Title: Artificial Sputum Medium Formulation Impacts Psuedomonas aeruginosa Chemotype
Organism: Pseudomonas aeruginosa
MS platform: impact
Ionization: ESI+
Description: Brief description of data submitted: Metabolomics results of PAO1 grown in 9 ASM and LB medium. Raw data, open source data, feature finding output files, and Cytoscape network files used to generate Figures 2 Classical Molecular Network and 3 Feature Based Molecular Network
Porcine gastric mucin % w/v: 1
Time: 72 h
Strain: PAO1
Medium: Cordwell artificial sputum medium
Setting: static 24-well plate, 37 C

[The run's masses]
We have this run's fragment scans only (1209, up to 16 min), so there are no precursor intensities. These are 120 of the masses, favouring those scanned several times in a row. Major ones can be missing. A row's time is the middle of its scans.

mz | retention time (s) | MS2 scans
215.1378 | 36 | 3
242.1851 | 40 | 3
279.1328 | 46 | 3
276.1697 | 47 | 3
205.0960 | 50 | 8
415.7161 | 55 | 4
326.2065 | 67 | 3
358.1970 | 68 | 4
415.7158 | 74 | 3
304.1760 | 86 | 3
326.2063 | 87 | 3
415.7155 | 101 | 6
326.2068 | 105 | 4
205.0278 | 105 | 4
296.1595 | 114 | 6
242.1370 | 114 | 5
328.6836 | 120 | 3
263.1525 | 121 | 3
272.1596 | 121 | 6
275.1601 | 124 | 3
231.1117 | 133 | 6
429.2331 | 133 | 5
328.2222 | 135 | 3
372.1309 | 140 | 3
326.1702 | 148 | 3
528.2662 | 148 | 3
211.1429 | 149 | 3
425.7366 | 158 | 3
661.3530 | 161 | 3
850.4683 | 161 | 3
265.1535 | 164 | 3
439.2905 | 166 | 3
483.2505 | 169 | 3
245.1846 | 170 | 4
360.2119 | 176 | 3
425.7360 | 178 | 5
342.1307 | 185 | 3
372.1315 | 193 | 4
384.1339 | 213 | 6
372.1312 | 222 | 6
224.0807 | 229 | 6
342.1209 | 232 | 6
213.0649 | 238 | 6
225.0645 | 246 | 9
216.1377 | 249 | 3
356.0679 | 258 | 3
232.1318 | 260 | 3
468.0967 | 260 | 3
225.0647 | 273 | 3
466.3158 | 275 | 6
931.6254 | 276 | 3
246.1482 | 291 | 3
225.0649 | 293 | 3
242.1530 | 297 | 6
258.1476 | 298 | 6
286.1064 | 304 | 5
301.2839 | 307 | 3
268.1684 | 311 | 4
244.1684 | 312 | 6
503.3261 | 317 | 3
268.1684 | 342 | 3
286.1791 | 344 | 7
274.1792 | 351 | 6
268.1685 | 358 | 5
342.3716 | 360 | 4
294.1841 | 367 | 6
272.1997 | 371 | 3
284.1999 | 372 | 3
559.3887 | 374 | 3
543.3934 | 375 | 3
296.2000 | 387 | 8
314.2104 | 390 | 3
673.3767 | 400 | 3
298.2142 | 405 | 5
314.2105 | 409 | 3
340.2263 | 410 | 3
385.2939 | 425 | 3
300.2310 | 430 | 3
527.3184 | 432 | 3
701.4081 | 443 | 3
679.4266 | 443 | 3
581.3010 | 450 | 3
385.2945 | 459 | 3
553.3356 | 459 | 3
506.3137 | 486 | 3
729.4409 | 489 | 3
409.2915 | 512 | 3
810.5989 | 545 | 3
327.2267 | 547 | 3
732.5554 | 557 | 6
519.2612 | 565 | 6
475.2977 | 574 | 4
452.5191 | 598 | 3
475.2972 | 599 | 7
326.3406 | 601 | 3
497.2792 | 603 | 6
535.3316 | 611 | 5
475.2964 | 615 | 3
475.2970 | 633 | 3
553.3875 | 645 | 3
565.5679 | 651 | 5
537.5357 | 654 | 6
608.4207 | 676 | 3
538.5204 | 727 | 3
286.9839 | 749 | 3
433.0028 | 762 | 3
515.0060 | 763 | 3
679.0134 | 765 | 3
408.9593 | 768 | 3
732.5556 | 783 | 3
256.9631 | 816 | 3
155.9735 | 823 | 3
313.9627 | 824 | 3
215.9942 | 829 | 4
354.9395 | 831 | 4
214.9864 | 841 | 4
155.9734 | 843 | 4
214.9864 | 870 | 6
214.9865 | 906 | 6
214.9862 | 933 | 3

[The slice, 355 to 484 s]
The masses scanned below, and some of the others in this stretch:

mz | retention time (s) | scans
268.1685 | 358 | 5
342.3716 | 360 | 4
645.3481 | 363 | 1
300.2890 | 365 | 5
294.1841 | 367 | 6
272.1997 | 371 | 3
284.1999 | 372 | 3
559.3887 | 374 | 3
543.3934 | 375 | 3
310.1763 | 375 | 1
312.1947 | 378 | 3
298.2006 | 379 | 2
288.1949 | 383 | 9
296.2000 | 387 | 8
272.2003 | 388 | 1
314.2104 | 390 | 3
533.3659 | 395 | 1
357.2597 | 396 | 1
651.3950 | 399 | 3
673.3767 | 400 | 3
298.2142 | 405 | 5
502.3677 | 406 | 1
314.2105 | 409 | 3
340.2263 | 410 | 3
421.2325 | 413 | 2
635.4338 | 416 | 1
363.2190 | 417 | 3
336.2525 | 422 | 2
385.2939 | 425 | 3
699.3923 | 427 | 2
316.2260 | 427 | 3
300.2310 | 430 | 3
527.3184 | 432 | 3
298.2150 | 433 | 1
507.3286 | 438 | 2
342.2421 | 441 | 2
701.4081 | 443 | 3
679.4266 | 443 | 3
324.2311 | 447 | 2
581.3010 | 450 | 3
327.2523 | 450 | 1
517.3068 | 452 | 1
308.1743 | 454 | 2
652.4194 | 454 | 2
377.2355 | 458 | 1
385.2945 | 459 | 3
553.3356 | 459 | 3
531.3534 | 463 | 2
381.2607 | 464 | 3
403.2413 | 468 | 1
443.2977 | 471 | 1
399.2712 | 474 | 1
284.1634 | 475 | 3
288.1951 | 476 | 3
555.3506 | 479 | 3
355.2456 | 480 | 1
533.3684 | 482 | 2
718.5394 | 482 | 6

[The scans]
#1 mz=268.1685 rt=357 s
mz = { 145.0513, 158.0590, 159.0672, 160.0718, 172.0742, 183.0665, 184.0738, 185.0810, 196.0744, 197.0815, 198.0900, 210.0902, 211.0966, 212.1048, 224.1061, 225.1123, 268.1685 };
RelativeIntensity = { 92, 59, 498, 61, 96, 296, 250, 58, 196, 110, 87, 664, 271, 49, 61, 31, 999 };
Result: Peaks explained: 210.0902 C14H12NO+, 198.0900 C13H12NO+, 196.0744 C13H10NO+, 172.0742 C11H10NO+. Level 4: C18H21NO | [M+H]+.

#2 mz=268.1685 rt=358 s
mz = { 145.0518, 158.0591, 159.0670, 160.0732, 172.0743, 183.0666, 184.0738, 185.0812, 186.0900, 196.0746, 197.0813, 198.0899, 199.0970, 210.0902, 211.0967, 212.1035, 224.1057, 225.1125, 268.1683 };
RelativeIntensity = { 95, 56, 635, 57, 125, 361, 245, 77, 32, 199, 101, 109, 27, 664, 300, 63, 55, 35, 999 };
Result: Assigned ions: 210.0902 C14H12NO+, 196.0746 C13H10NO+, 172.0743 C11H10NO+. Formula C18H21NO ([M+H]+), rings plus double bonds: 9. No structure assigned.

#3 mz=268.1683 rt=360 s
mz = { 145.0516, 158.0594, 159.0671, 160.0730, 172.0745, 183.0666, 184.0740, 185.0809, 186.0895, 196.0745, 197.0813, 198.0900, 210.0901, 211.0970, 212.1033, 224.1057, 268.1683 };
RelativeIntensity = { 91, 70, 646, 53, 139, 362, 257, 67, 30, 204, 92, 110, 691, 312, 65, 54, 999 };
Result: Fragments: 210.0901 C14H12NO+, 196.0745 C13H10NO+, 172.0745 C11H10NO+. Best formula C18H21NO as [M+H]+; not identified further.

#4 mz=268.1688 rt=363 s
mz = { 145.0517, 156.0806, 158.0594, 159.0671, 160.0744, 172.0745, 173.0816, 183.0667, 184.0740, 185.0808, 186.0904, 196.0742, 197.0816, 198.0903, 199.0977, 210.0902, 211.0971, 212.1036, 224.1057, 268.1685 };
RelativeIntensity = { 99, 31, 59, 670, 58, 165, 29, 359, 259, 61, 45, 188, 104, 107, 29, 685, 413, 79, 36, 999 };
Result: Fragment formulas: 210.0902 C14H12NO+, 196.0742 C13H10NO+, 172.0745 C11H10NO+. C18H22NO+ fits the precursor's mass; [M+H]+ of C18H21NO. Structure not assigned.

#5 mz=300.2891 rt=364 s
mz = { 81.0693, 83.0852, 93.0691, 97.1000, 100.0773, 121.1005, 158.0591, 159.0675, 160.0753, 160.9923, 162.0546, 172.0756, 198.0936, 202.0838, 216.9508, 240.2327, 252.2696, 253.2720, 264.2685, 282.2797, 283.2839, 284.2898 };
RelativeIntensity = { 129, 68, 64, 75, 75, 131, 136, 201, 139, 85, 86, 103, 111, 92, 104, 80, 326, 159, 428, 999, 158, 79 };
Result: Assigned ions: 282.2797 C18H36NO+, 264.2685 C18H34N+. Ion formula C18H38NO2+; adduct and structure open.

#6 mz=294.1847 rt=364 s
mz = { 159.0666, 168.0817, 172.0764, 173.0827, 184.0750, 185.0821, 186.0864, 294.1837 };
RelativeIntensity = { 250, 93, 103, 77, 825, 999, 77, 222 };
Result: Level 4: C20H23NO | [M+H]+.

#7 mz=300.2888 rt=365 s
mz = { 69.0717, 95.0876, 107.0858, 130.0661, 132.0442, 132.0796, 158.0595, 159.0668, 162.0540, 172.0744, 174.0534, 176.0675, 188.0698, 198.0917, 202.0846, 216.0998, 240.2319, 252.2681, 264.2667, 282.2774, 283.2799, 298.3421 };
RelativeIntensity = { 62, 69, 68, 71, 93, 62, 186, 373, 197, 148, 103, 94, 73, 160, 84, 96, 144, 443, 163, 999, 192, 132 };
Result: Assigned product ions: 282.2774 C18H36NO+, 252.2681 C17H34N+. Ion formula C18H38NO2+; adduct and structure open.

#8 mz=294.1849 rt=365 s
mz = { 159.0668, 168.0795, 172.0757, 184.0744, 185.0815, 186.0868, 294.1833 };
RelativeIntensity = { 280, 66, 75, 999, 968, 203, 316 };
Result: Assigned product ions: 172.0757 C11H10NO+, 168.0795 C12H10N+. Formula only (level 4): C20H23NO, [M+H]+.

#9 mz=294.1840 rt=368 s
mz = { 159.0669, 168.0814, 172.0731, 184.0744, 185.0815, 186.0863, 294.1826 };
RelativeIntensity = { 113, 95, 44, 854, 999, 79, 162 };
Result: Best formula C20H23NO as [M+H]+; not identified further.

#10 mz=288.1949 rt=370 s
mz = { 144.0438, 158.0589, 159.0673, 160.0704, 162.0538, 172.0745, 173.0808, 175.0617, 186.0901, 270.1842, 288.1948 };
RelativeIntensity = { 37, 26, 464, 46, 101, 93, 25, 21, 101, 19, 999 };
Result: Fragment formulas: 186.0901 C12H12NO+, 172.0745 C11H10NO+, 162.0538 C9H8NO2+, 144.0438 C9H6NO+. Ion formula C18H26NO2+; adduct and structure open.

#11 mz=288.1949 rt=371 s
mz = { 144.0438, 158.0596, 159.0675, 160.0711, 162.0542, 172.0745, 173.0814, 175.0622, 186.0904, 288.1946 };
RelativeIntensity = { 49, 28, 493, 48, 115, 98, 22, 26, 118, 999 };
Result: Peaks explained: 186.0904 C12H12NO+, 172.0745 C11H10NO+, 162.0542 C9H8NO2+, 144.0438 C9H6NO+. Ion formula C18H26NO2+; adduct and structure open.

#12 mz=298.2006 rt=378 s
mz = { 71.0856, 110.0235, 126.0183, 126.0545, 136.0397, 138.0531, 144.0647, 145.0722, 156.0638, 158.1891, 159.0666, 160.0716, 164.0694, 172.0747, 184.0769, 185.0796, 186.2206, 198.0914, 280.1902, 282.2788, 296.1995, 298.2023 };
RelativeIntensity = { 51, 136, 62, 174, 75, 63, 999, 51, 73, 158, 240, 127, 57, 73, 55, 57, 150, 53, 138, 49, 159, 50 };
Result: Fragments: 280.1902 C16H26NO3+, 158.1891 C10H24N+, 144.0647 C6H10NO3+, 126.0545 C6H8NO2+. Best ion formula, uncertain: C16H28NO4+.
Possible structures for C16H27NO4 [M+H]+ (probability): 0.36 CCCCCCCCCC(O)=C1C(=O)NC(CCO)C1=O; 0.64 none of these

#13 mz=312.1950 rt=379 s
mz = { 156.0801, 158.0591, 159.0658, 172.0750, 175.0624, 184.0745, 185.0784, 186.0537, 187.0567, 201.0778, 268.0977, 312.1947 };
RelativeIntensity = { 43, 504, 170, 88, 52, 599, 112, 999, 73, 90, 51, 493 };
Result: Assigned product ions: 186.0537 C11H8NO2+, 172.0750 C11H10NO+, 158.0591 C10H8NO+, 156.0801 C11H10N+. C20H26NO2+ fits the precursor's mass; [M+H]+ of C20H25NO2. Structure not assigned.

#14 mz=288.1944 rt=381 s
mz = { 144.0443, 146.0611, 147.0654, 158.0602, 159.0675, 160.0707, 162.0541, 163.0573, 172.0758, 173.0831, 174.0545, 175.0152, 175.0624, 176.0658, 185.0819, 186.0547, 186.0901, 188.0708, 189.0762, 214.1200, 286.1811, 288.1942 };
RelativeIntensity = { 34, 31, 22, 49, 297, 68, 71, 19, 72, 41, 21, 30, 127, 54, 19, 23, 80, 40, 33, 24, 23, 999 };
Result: Assigned ions: 188.0708 C11H10NO2+, 186.0901 C12H12NO+, 172.0758 C11H10NO+, 162.0541 C9H8NO2+, 158.0602 C10H8NO+, 144.0443 C9H6NO+. Ion formula C18H26NO2+; adduct and structure open.

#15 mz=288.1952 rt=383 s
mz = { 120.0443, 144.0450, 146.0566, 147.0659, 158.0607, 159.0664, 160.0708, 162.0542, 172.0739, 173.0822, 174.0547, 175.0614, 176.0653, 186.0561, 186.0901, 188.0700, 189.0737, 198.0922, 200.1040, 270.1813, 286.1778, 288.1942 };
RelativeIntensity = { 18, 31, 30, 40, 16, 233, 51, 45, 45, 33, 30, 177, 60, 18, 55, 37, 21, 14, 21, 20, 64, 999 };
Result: Assigned ions: 186.0901 C12H12NO+, 172.0739 C11H10NO+, 162.0542 C9H8NO2+. Ion formula C18H26NO2+; adduct and structure open.

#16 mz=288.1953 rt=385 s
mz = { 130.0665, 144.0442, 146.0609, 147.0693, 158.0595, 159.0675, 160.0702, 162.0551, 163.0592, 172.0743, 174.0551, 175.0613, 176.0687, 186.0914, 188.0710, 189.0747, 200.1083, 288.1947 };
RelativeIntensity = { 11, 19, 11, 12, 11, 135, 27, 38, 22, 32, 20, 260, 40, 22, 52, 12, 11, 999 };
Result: Assigned ions: 188.0710 C11H10NO2+, 176.0687 C10H10NO2+. Ion formula C18H26NO2+; adduct and structure open.

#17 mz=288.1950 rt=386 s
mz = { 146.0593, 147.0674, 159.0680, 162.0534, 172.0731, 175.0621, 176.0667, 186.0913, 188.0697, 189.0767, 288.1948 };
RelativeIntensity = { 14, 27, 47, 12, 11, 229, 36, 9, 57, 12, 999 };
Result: Assigned product ions: 188.0697 C11H10NO2+, 162.0534 C9H8NO2+, 146.0593 C9H8NO+. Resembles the [M+H]+ spectrum of 1-Methyl-2-nonylquinolin-4(1H)-one (CCCCCCCCCc1cc(=O)c2ccccc2n1C, m/z 286.2165); the precursor differs by +O -CH2. Likely C18H25NO2, observed as [M+H]+. The formula is firmer than the structure.

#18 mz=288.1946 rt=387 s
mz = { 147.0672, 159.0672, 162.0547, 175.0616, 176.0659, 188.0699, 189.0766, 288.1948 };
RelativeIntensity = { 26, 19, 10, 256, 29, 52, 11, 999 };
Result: Assigned product ions: 188.0699 C11H10NO2+, 162.0547 C9H8NO2+. Ion formula C18H26NO2+; adduct and structure open.

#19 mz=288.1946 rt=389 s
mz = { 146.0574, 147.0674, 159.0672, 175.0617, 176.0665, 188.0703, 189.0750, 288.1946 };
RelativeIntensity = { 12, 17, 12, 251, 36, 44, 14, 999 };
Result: Ion formula C18H26NO2+; adduct and structure open. Likely class: Quinolines and derivatives.

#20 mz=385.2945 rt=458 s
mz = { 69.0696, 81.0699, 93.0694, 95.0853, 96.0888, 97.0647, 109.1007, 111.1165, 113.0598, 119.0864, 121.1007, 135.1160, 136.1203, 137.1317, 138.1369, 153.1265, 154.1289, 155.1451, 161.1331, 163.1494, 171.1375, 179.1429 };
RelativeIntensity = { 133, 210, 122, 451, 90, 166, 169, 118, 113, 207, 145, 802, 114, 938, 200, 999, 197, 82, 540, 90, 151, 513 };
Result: Best ion formula, uncertain: C22H41O5+.

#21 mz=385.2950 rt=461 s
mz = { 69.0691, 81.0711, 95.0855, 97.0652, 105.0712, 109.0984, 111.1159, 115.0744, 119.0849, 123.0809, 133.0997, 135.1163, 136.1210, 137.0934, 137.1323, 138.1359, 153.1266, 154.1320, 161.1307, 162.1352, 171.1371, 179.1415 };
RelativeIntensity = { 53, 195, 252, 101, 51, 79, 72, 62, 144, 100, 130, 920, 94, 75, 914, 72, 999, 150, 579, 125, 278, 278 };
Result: Peaks explained: 153.1266 C10H17O+, 135.1163 C10H15+. Best ion formula, uncertain: C22H41O5+.

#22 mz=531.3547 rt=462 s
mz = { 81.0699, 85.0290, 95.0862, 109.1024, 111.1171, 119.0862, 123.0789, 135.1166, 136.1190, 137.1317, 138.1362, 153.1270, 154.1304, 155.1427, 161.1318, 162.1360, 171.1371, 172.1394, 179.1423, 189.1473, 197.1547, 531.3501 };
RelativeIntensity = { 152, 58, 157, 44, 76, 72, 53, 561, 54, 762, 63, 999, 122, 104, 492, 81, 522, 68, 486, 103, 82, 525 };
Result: Assigned ions: 153.1270 C10H17O+, 137.1317 C10H17+. Likely formula C28H50O9 ([M+H]+, ion C28H51O9+).

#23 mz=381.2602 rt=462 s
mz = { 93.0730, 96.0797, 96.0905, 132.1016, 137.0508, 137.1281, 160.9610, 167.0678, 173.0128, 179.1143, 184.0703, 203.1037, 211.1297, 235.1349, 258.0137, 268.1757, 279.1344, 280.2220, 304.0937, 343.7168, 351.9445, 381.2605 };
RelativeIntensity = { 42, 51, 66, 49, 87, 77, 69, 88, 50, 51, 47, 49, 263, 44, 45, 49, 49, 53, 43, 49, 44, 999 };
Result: Best ion formula, uncertain: C20H38NaO5+. This scan alone may not settle the call.

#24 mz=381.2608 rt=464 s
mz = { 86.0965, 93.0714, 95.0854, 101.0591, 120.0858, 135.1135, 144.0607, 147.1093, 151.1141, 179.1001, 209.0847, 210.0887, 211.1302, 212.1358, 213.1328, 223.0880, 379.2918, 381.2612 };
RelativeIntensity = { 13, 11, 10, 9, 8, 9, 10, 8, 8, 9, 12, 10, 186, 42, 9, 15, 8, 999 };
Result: Best ion formula, uncertain: C20H38NaO5+. This scan alone may not settle the call.

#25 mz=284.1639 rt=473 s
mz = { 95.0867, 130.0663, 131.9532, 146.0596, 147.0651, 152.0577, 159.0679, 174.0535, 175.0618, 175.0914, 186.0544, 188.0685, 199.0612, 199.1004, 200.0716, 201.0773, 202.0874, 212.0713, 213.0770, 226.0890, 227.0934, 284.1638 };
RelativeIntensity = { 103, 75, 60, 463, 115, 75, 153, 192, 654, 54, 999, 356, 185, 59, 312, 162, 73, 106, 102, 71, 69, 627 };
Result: Candidate ion formulas, none certain: C18H22NO2+ 0.90. The first would be C18H21NO2 as [M+H]+. Under C18H22NO2+: assigned ions: 188.0685 C11H10NO2+, 186.0544 C11H8NO2+, 174.0535 C10H8NO2+, 146.0596 C9H8NO+.

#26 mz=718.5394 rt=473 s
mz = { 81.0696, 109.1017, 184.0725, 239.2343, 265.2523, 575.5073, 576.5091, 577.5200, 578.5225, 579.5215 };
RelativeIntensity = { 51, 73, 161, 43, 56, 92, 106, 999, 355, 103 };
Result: Ion formula C39H77NO8P+; adduct and structure open. Likely class: Glycerophospholipids. This scan alone may not settle the call.

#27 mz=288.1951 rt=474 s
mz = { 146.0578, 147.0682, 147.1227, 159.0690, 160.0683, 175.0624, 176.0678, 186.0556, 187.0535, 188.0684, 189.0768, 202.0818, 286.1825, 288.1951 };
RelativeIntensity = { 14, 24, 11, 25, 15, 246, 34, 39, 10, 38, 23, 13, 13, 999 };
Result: Ion formula C18H26NO2+; adduct and structure open. This scan alone may not settle the call.

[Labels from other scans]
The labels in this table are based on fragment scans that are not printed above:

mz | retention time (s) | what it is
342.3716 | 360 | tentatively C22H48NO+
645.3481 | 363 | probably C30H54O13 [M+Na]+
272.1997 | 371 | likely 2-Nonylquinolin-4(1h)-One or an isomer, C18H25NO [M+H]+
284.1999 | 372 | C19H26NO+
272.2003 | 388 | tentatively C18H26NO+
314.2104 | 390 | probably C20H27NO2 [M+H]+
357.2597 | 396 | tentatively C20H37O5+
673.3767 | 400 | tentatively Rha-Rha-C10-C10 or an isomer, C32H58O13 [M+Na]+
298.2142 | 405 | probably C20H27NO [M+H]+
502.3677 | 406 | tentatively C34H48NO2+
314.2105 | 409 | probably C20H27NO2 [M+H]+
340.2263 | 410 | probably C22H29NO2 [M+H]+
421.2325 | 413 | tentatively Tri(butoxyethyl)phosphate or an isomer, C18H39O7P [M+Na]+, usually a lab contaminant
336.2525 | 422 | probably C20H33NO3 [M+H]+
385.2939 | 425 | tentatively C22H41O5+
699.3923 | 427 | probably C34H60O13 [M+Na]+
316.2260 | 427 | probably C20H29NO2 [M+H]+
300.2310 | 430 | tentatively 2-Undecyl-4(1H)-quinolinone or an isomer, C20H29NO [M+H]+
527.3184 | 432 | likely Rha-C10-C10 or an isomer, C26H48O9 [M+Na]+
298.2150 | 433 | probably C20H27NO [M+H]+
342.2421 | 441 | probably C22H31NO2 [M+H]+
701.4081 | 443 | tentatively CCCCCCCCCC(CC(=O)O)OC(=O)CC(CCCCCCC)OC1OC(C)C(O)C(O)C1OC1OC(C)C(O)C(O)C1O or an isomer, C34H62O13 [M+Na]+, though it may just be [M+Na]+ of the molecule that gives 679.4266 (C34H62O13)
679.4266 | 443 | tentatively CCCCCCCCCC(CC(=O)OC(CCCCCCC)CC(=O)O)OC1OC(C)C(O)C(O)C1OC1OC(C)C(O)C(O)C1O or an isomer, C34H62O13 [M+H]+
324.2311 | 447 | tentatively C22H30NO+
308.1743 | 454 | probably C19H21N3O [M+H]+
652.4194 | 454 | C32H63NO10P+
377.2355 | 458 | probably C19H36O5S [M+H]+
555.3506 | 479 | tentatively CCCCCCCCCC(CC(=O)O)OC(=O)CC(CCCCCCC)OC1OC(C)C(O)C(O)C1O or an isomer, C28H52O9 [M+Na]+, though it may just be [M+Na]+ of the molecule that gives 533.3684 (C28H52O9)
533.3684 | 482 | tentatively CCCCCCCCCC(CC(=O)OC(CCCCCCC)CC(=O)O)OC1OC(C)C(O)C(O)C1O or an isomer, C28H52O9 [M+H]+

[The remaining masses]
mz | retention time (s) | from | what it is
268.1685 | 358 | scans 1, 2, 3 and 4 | probably C18H21NO [M+H]+
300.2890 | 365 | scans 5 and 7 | C18H38NO2+
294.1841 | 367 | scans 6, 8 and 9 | probably C20H23NO [M+H]+
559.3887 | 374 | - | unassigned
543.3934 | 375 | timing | probably [2M+H]+ of the molecule that gives 272.1997 (likely 2-Nonylquinolin-4(1h)-One or an isomer)
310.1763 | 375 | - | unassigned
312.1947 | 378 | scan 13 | probably C20H25NO2 [M+H]+
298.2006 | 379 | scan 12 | tentatively C16H28NO4+
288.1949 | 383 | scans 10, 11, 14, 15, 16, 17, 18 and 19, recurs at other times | probably C18H25NO2 [M+H]+ (perhaps background, or a peak's tail)
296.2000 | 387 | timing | probably [M+H-H2O]+ of the molecule that gives 314.2104 (C20H27NO2)
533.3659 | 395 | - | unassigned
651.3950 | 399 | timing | probably [M+H]+ of the molecule that gives 673.3767 (tentatively Rha-Rha-C10-C10 or an isomer)
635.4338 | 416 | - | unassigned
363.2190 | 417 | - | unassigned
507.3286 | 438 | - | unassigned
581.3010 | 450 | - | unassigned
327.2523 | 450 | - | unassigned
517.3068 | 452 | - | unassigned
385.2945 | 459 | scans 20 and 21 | tentatively C22H41O5+
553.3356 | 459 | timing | probably [M+Na]+ of the molecule that gives 531.3534 (C28H50O9)
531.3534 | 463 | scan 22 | probably C28H50O9 [M+H]+
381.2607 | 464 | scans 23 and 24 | tentatively C20H38NaO5+
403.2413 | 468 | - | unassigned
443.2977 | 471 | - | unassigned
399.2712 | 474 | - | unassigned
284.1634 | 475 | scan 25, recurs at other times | unassigned (perhaps background, or a peak's tail)
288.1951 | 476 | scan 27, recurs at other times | probably C18H26NO2+ (perhaps background, or a peak's tail)
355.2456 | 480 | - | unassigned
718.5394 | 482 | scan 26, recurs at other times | probably C39H77NO8P+ (perhaps background, or a peak's tail)

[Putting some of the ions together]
- At 371 s, 2 masses probably come from one molecule, likely 2-Nonylquinolin-4(1h)-One or an isomer (C18H25NO): 272.1997 [M+H]+ and 543.3934 [2M+H]+.
- At 390 s, 2 masses probably come from one molecule, C20H27NO2: 314.2104 [M+H]+ and 296.2000 [M+H-H2O]+.
- At 400 s, 2 masses probably come from one molecule, tentatively Rha-Rha-C10-C10 or an isomer (C32H58O13): 673.3767 [M+Na]+ and 651.3950 [M+H]+.
- At 463 s, 2 masses probably come from one molecule, C28H50O9: 531.3534 [M+H]+ and 553.3356 [M+Na]+.